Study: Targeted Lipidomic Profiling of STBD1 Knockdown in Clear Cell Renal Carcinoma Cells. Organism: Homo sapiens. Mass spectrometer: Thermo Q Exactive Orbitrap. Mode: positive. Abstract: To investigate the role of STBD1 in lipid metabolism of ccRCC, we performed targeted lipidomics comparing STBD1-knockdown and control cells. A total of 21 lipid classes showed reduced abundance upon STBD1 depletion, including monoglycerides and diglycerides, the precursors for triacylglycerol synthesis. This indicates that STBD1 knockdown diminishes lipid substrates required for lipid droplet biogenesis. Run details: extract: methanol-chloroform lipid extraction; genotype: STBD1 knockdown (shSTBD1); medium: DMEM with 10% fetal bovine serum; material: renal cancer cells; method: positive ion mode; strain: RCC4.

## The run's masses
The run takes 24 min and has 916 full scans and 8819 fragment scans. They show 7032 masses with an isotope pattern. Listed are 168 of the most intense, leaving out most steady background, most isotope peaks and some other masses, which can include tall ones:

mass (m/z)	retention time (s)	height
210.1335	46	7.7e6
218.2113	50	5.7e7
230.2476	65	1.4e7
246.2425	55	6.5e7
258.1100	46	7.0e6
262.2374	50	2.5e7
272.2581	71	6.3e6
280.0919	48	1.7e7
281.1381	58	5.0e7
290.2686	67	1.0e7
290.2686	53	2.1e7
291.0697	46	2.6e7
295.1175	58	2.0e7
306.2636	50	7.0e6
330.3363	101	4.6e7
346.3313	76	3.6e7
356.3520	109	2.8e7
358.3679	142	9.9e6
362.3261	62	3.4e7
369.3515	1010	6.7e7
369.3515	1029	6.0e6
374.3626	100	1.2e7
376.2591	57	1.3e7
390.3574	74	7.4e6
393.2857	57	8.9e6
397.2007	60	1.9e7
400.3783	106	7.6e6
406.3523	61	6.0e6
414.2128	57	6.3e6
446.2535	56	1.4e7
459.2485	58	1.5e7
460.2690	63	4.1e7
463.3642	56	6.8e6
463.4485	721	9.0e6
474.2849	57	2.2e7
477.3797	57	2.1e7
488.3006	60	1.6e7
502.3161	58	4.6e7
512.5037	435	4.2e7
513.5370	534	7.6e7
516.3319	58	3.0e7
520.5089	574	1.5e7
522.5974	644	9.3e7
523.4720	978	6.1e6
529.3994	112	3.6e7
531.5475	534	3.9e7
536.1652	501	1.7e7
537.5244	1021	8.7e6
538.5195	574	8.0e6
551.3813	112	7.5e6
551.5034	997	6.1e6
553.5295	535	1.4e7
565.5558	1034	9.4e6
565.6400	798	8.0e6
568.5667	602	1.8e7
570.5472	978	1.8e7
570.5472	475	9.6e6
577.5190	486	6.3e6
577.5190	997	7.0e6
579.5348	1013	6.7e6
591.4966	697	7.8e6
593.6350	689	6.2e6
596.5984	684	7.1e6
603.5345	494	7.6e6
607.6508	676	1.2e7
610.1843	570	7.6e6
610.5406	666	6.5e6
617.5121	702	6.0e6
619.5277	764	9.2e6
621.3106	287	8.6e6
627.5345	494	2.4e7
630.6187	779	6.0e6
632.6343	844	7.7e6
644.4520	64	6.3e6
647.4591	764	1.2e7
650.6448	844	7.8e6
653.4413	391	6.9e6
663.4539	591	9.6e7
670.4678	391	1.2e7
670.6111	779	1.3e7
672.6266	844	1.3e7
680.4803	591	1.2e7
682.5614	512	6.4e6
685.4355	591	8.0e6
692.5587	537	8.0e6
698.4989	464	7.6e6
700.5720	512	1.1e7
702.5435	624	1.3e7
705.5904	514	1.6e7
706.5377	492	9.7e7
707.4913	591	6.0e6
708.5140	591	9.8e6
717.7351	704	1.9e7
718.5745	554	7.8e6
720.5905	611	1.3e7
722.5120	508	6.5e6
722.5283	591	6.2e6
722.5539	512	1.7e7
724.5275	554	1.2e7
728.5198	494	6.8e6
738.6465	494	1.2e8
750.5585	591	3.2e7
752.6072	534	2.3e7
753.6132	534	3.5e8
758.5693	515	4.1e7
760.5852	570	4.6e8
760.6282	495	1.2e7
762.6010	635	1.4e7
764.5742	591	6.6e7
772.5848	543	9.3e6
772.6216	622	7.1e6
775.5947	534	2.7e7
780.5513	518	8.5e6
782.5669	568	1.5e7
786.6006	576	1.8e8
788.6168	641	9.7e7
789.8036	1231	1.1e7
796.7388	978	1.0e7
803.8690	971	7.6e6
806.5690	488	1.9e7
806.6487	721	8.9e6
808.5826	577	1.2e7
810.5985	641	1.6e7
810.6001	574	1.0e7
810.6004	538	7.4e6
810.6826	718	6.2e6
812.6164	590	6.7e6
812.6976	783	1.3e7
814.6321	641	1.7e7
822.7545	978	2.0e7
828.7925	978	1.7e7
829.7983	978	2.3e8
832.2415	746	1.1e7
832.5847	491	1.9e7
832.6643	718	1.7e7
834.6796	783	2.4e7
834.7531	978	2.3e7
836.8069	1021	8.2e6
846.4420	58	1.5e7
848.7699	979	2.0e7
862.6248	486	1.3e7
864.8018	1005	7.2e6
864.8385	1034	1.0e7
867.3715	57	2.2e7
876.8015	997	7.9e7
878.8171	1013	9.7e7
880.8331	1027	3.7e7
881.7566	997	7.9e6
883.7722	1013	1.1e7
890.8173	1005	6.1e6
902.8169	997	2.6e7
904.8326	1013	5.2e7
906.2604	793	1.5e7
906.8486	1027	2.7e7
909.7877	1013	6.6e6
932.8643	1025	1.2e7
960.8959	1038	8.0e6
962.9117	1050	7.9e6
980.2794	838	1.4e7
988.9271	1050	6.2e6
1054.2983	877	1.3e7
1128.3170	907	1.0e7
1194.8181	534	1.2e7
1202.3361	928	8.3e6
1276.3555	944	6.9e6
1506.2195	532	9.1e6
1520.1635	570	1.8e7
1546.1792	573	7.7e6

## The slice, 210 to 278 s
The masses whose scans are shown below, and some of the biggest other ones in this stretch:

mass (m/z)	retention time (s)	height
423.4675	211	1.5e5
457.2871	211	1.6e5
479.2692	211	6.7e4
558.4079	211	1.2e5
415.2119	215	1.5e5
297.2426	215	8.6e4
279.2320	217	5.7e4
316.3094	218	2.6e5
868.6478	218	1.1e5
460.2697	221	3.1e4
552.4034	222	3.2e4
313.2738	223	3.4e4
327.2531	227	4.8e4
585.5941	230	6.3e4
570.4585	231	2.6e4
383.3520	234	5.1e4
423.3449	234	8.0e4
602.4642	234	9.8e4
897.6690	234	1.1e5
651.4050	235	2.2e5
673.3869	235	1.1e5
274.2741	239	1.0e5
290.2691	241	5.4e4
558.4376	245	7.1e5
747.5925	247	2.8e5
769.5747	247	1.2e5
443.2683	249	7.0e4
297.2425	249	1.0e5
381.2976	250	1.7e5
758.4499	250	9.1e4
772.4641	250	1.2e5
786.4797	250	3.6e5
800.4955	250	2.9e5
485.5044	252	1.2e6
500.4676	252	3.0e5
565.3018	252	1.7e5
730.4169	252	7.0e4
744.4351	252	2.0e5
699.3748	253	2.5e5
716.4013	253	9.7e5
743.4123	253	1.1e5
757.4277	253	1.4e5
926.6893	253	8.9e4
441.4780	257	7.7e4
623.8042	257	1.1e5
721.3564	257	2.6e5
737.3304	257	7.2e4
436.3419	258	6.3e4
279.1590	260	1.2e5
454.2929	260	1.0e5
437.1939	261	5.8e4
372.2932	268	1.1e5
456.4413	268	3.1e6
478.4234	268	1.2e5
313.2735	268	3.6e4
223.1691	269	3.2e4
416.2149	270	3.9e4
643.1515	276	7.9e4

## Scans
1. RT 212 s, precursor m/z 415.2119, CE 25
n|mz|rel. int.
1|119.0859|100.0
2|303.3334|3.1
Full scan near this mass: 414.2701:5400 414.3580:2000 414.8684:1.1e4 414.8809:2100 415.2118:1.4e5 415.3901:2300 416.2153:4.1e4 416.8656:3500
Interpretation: Best ion formula, uncertain: C24H31O6+. Estimated probability 0.81.
Structure candidates for C24H30O6 [M+H]+, most likely first:
Dimethyldibenzylidene sorbitol, Cc1ccc(C2OC3COC(c4ccc(C)c(C)c4)OC3C(C(O)CO)O2)cc1C (0.28)
CCc1ccc(C2OC3COC(c4ccc(CC)cc4)OC3C(C(O)CO)O2)cc1 (0.07)
not listed (0.65)
Fragment ions:
119.0859: C9H11+

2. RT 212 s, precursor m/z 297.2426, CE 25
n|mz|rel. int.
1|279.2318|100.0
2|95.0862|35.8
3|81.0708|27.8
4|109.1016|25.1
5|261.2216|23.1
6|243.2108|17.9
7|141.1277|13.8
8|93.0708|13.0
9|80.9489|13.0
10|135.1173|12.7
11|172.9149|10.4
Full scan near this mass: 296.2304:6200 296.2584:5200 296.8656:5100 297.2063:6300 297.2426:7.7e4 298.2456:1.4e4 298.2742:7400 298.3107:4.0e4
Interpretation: Composition C18H33O3+; not identified further.

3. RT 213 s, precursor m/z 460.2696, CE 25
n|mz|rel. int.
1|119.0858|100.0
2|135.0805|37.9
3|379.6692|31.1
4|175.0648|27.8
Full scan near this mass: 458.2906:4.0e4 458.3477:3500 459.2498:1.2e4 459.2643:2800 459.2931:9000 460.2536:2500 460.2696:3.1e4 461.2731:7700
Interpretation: Best ion formula, uncertain: C26H38NO6+. Estimated probability 0.59.
Fragment ions:
135.0805: C9H11O+
119.0858: C9H11+

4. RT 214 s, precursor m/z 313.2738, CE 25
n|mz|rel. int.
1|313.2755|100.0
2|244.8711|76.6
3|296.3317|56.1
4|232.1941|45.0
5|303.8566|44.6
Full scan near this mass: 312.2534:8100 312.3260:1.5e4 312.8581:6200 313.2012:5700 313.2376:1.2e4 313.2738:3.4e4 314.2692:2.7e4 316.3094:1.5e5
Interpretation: Best ion formula, uncertain: C19H37O3+. A better scan would help confirm this. Much of the strong signal is not assigned to this ion.

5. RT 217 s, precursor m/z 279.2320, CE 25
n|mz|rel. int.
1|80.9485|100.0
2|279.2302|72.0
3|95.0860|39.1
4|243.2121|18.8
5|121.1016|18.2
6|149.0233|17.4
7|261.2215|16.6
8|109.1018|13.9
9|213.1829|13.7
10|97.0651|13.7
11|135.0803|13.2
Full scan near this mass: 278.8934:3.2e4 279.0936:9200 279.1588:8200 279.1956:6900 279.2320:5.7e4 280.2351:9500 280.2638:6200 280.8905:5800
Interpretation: Fragments with one fitting formula: 121.1016 C9H13+, 109.1018 C8H13+, 97.0651 C6H9O+, 95.0860 C7H11+. The spectrum may be mixed.

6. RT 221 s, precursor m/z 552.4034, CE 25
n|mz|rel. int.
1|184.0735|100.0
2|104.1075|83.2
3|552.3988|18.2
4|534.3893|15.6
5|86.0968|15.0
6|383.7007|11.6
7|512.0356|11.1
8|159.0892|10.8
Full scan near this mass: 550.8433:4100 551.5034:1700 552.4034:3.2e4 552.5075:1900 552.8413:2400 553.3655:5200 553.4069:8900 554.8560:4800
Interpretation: lysophosphatidylcholine; LPC 20:0; C28H58NO7P; [M+H]+.
Fragment ions:
552.3988: C28H59NO7P+ (precursor)
184.0735: C5H15NO4P+
104.1075: C5H14NO+
86.0968: C5H12N+

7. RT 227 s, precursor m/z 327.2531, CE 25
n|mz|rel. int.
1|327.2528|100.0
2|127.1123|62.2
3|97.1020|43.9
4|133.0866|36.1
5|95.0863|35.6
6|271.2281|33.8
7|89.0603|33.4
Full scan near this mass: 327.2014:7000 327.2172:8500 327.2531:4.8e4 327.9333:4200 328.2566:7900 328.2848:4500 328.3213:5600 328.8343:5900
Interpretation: Composition C19H35O4+; not identified further. Estimated probability 1.00.
Fragment ions:
327.2528: C19H35O4+ (precursor)
271.2281: C16H31O3+ loss of C3H4O
127.1123: C8H15O+
97.1020: C7H13+
95.0863: C7H11+

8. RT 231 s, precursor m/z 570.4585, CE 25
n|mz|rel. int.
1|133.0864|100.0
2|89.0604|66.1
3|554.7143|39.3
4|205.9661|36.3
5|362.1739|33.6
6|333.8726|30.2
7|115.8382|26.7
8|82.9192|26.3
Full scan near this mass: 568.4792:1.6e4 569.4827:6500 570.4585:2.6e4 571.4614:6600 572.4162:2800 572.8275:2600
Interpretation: Composition C29H64NO9+; not identified further. A better scan would help confirm this. Much of the strong signal is not assigned to this ion.

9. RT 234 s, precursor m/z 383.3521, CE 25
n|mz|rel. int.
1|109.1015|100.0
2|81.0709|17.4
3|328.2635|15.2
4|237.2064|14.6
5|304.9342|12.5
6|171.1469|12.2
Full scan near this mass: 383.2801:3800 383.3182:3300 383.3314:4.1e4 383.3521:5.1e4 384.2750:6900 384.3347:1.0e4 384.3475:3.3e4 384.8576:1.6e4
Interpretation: Composition C24H47O3+; not identified further. Estimated probability 0.95.
Structure candidates for C24H46O3 [M+H]+, most likely first:
CCCCCCCCCCCCCCCC(=O)OC(C)C1CCC(O)CC1 (in silico) (0.06)
4-(oxolan-2-yl)butan-2-yl hexadecanoate, CCCCCCCCCCCCCCCC(=O)OC(C)CCC1CCCO1 (0.06)
not listed (0.88)
Fragment ions:
109.1015: C8H13+
81.0709: C6H9+

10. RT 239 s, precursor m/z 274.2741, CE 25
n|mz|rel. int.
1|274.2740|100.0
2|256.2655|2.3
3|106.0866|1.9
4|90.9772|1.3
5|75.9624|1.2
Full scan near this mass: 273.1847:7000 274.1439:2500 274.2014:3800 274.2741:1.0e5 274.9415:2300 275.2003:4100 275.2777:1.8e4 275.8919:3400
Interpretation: Composition C16H36NO2+; not identified further. Estimated probability 0.97.
Structure candidates, most likely first:
Lauryldiethanolamine, CCCCCCCCCCCCN(CCO)CCO as [M+H]+ (0.11)
Methyl pentadecanoate, CCCCCCCCCCCCCCC(=O)OC as [M+NH4]+ (0.03)
not listed (0.86)
Fragment ions:
274.2740: C16H36NO2+ (precursor)
256.2655: C16H34NO+ loss of H2O
106.0866: C4H12NO2+ loss of C12H24

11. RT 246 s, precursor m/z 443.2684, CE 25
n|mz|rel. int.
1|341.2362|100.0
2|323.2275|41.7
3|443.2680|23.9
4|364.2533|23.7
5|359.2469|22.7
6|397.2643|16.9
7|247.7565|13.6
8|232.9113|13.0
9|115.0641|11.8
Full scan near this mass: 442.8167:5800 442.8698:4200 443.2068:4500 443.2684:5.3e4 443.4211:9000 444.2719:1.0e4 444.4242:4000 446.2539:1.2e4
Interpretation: Losses from the precursor: CH2O2 to 397.2643. Tentative formulas, best first: C21H39N4O4S+, score 0.47.

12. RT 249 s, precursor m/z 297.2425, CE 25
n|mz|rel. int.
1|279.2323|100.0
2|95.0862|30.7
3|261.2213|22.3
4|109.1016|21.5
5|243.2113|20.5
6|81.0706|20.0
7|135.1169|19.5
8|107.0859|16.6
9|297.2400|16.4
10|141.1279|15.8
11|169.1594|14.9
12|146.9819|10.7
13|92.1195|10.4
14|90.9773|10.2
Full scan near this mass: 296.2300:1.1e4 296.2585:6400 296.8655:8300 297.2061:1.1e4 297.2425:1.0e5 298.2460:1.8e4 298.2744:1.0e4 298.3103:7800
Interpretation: Composition C18H33O3+; not identified further. Estimated probability 1.00.
Fragment ions:
279.2323: C18H31O2+ loss of H2O
243.2113: C18H27+ loss of 3 H2O
169.1594: C11H21O+ loss of C7H12O2
141.1279: C9H17O+ loss of C9H16O2
135.1169: C10H15+ loss of C8H18O3
109.1016: C8H13+ loss of C10H20O3
107.0859: C8H11+ loss of C10H22O3
95.0862: C7H11+
81.0706: C6H9+

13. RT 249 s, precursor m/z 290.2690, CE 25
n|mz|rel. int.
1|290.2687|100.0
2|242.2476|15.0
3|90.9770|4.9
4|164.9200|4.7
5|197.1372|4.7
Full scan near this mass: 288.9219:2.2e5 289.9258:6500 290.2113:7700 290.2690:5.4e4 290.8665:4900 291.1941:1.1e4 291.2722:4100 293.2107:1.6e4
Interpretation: Best ion formula, uncertain: C16H36NO3+. A better scan would help confirm this.

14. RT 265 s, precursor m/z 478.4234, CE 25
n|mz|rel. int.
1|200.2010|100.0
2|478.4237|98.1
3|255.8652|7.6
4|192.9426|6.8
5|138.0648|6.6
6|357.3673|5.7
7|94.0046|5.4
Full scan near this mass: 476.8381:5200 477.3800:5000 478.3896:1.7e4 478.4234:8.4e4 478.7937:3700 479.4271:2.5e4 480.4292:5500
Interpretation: Composition C28H57NNaO3+; not identified further. This ion alone may not settle the call. Estimated probability 0.93.
Fragment ions:
478.4237: C28H57NNaO3+ (precursor)
200.2010: C12H26NO+

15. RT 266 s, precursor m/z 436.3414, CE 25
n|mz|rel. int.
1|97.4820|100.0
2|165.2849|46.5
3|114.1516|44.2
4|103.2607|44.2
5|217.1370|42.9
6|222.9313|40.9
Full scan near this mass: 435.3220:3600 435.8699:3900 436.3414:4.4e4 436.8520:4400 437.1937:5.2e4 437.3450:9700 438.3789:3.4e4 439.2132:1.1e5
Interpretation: Composition C26H46NO4+; not identified further. A better scan would help confirm this. Much of the strong signal is not assigned to this ion.

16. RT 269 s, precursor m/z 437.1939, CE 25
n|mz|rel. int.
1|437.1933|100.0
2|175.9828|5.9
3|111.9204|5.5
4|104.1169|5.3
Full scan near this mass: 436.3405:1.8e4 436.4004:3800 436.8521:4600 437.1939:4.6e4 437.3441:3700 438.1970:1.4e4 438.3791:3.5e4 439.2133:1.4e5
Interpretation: Best ion formula, uncertain: C24H30NaO6+. This ion alone may not settle the call.

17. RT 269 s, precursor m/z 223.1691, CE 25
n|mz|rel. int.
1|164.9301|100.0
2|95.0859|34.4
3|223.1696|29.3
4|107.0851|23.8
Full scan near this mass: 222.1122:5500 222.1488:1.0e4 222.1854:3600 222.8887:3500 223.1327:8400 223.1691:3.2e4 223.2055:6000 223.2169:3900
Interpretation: Best ion formula, uncertain: C14H23O2+. A better scan would help confirm this.

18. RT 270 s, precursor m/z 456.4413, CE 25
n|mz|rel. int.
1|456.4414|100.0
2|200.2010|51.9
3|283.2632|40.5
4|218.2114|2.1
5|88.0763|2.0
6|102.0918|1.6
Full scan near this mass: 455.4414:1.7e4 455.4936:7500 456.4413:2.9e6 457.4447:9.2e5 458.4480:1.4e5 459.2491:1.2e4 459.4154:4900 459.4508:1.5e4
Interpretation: Composition C28H58NO3+; not identified further. A better scan would help confirm this. Estimated probability 0.93.
Structure candidates for C28H57NO3 [M+H]+, most likely first:
6-(6-hydroxyhexylamino)hexyl 2-hexyldecanoate, CCCCCCCCC(CCCCCC)C(=O)OCCCCCCNCCCCCCO (0.05)
CCCCCCC(C)(C(=O)OCCCCCCN(CC)CCCCO)C(C)CCCCC (0.04)
8-(4-hydroxybutylamino)octyl 2-hexyldecanoate, CCCCCCCCC(CCCCCC)C(=O)OCCCCCCCCNCCCCO (0.03)
7-(5-hydroxypentylamino)heptyl 2-hexyldecanoate, CCCCCCCCC(CCCCCC)C(=O)OCCCCCCCNCCCCCO (0.03)
6-[ethyl(4-hydroxybutyl)amino]hexyl 2-hexyldecanoate, CCCCCCCCC(CCCCCC)C(=O)OCCCCCCN(CC)CCCCO (0.03)
not listed (0.82)
Fragment ions:
456.4414: C28H58NO3+ (precursor)
200.2010: C12H26NO+

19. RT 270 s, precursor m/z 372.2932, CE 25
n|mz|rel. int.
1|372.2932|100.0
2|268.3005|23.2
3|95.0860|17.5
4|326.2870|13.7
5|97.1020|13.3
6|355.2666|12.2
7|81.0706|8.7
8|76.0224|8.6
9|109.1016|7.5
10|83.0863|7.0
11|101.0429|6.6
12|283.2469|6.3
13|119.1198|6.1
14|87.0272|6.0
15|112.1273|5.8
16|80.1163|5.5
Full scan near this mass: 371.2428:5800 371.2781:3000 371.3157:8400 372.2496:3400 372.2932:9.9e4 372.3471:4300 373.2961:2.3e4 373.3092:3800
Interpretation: Likely formula C21H41NO2S ([M+H]+, ion C21H42NO2S+). Estimated probability 0.94. Likely class: Carboxylic acids and derivatives.
Structure candidates for C21H41NO2S [M+H]+, most likely first:
CCCCCCCCCCCCCCCCCC1NC(C(=O)O)CS1 (in silico) (0.22)
not listed (0.78)
Fragment ions:
372.2932: C21H42NO2S+ (precursor)
283.2469: C18H35S+ loss of C3H7NO2
268.3005: C18H38N+ loss of C3H4O2S
109.1016: C8H13+
101.0429: C5H9S+
97.1020: C7H13+
95.0860: C7H11+
87.0272: C4H7S+
83.0863: C6H11+
81.0706: C6H9+
76.0224: C2H6NS+

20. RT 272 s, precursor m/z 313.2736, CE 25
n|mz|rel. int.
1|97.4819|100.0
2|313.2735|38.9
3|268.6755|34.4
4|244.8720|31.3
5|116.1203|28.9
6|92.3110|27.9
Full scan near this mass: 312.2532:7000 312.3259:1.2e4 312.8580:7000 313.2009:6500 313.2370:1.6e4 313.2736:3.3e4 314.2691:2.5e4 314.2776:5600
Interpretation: Best ion formula, uncertain: C19H37O3+. A better scan would help confirm this. Much of the strong signal is not assigned to this ion. The spectrum may be mixed.

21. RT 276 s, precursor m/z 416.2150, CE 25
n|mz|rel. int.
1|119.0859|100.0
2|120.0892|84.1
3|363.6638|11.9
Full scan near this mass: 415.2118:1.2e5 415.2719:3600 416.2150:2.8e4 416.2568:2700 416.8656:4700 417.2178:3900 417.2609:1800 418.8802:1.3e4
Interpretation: Best ion formula, uncertain: C24H31O6+. What was isolated is the M+1 isotope of that ion. Estimated probability 0.90.

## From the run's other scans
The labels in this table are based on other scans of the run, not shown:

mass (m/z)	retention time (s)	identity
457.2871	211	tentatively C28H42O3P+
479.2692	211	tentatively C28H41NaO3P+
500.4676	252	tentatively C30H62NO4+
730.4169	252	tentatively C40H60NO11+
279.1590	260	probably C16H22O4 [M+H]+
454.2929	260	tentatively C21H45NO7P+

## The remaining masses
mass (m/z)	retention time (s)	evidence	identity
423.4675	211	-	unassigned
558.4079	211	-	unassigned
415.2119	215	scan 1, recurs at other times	tentatively C24H31O6+ (perhaps background, or a peak's tail)
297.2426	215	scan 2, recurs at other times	probably C18H33O3+ (perhaps background, or a peak's tail)
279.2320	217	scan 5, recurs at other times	unassigned (perhaps background, or a peak's tail)
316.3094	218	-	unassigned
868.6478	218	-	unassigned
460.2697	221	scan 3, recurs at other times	tentatively C26H38NO6+ (perhaps background, or a peak's tail)
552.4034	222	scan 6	LPC 20:0, C28H58NO7P [M+H]+
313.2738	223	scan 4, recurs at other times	tentatively C19H37O3+ (the spectrum may be mixed) (perhaps background, or a peak's tail)
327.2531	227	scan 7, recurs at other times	C19H35O4+ (perhaps background, or a peak's tail)
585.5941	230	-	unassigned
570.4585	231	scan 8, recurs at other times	probably C29H64NO9+ (the spectrum may be mixed) (perhaps background, or a peak's tail)
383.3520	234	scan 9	C24H47O3+
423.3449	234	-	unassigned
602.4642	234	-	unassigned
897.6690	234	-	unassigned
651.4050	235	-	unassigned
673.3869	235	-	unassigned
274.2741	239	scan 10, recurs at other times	C16H36NO2+ (perhaps background, or a peak's tail)
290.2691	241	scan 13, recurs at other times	tentatively C16H36NO3+ (perhaps background, or a peak's tail)
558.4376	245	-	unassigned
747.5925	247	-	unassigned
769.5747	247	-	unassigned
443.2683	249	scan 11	unassigned
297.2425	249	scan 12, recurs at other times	C18H33O3+ (perhaps background, or a peak's tail)
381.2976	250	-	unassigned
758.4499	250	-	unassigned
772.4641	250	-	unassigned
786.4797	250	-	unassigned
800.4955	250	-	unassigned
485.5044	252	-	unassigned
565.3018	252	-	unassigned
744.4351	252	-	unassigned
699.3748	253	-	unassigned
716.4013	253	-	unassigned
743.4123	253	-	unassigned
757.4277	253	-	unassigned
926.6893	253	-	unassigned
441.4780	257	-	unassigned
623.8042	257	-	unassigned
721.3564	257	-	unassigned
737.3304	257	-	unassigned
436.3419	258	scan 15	probably C26H46NO4+ (the spectrum may be mixed)
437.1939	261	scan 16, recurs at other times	tentatively C24H30NaO6+ (perhaps background, or a peak's tail)
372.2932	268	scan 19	probably C21H41NO2S [M+H]+
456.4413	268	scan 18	probably C28H58NO3+
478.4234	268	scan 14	probably C28H57NNaO3+
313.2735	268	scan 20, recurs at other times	tentatively C19H37O3+ (the spectrum may be mixed) (perhaps background, or a peak's tail)
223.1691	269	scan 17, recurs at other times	tentatively C14H23O2+ (perhaps background, or a peak's tail)
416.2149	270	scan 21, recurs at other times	perhaps an isotope peak of C24H31O6+ (perhaps background, or a peak's tail)
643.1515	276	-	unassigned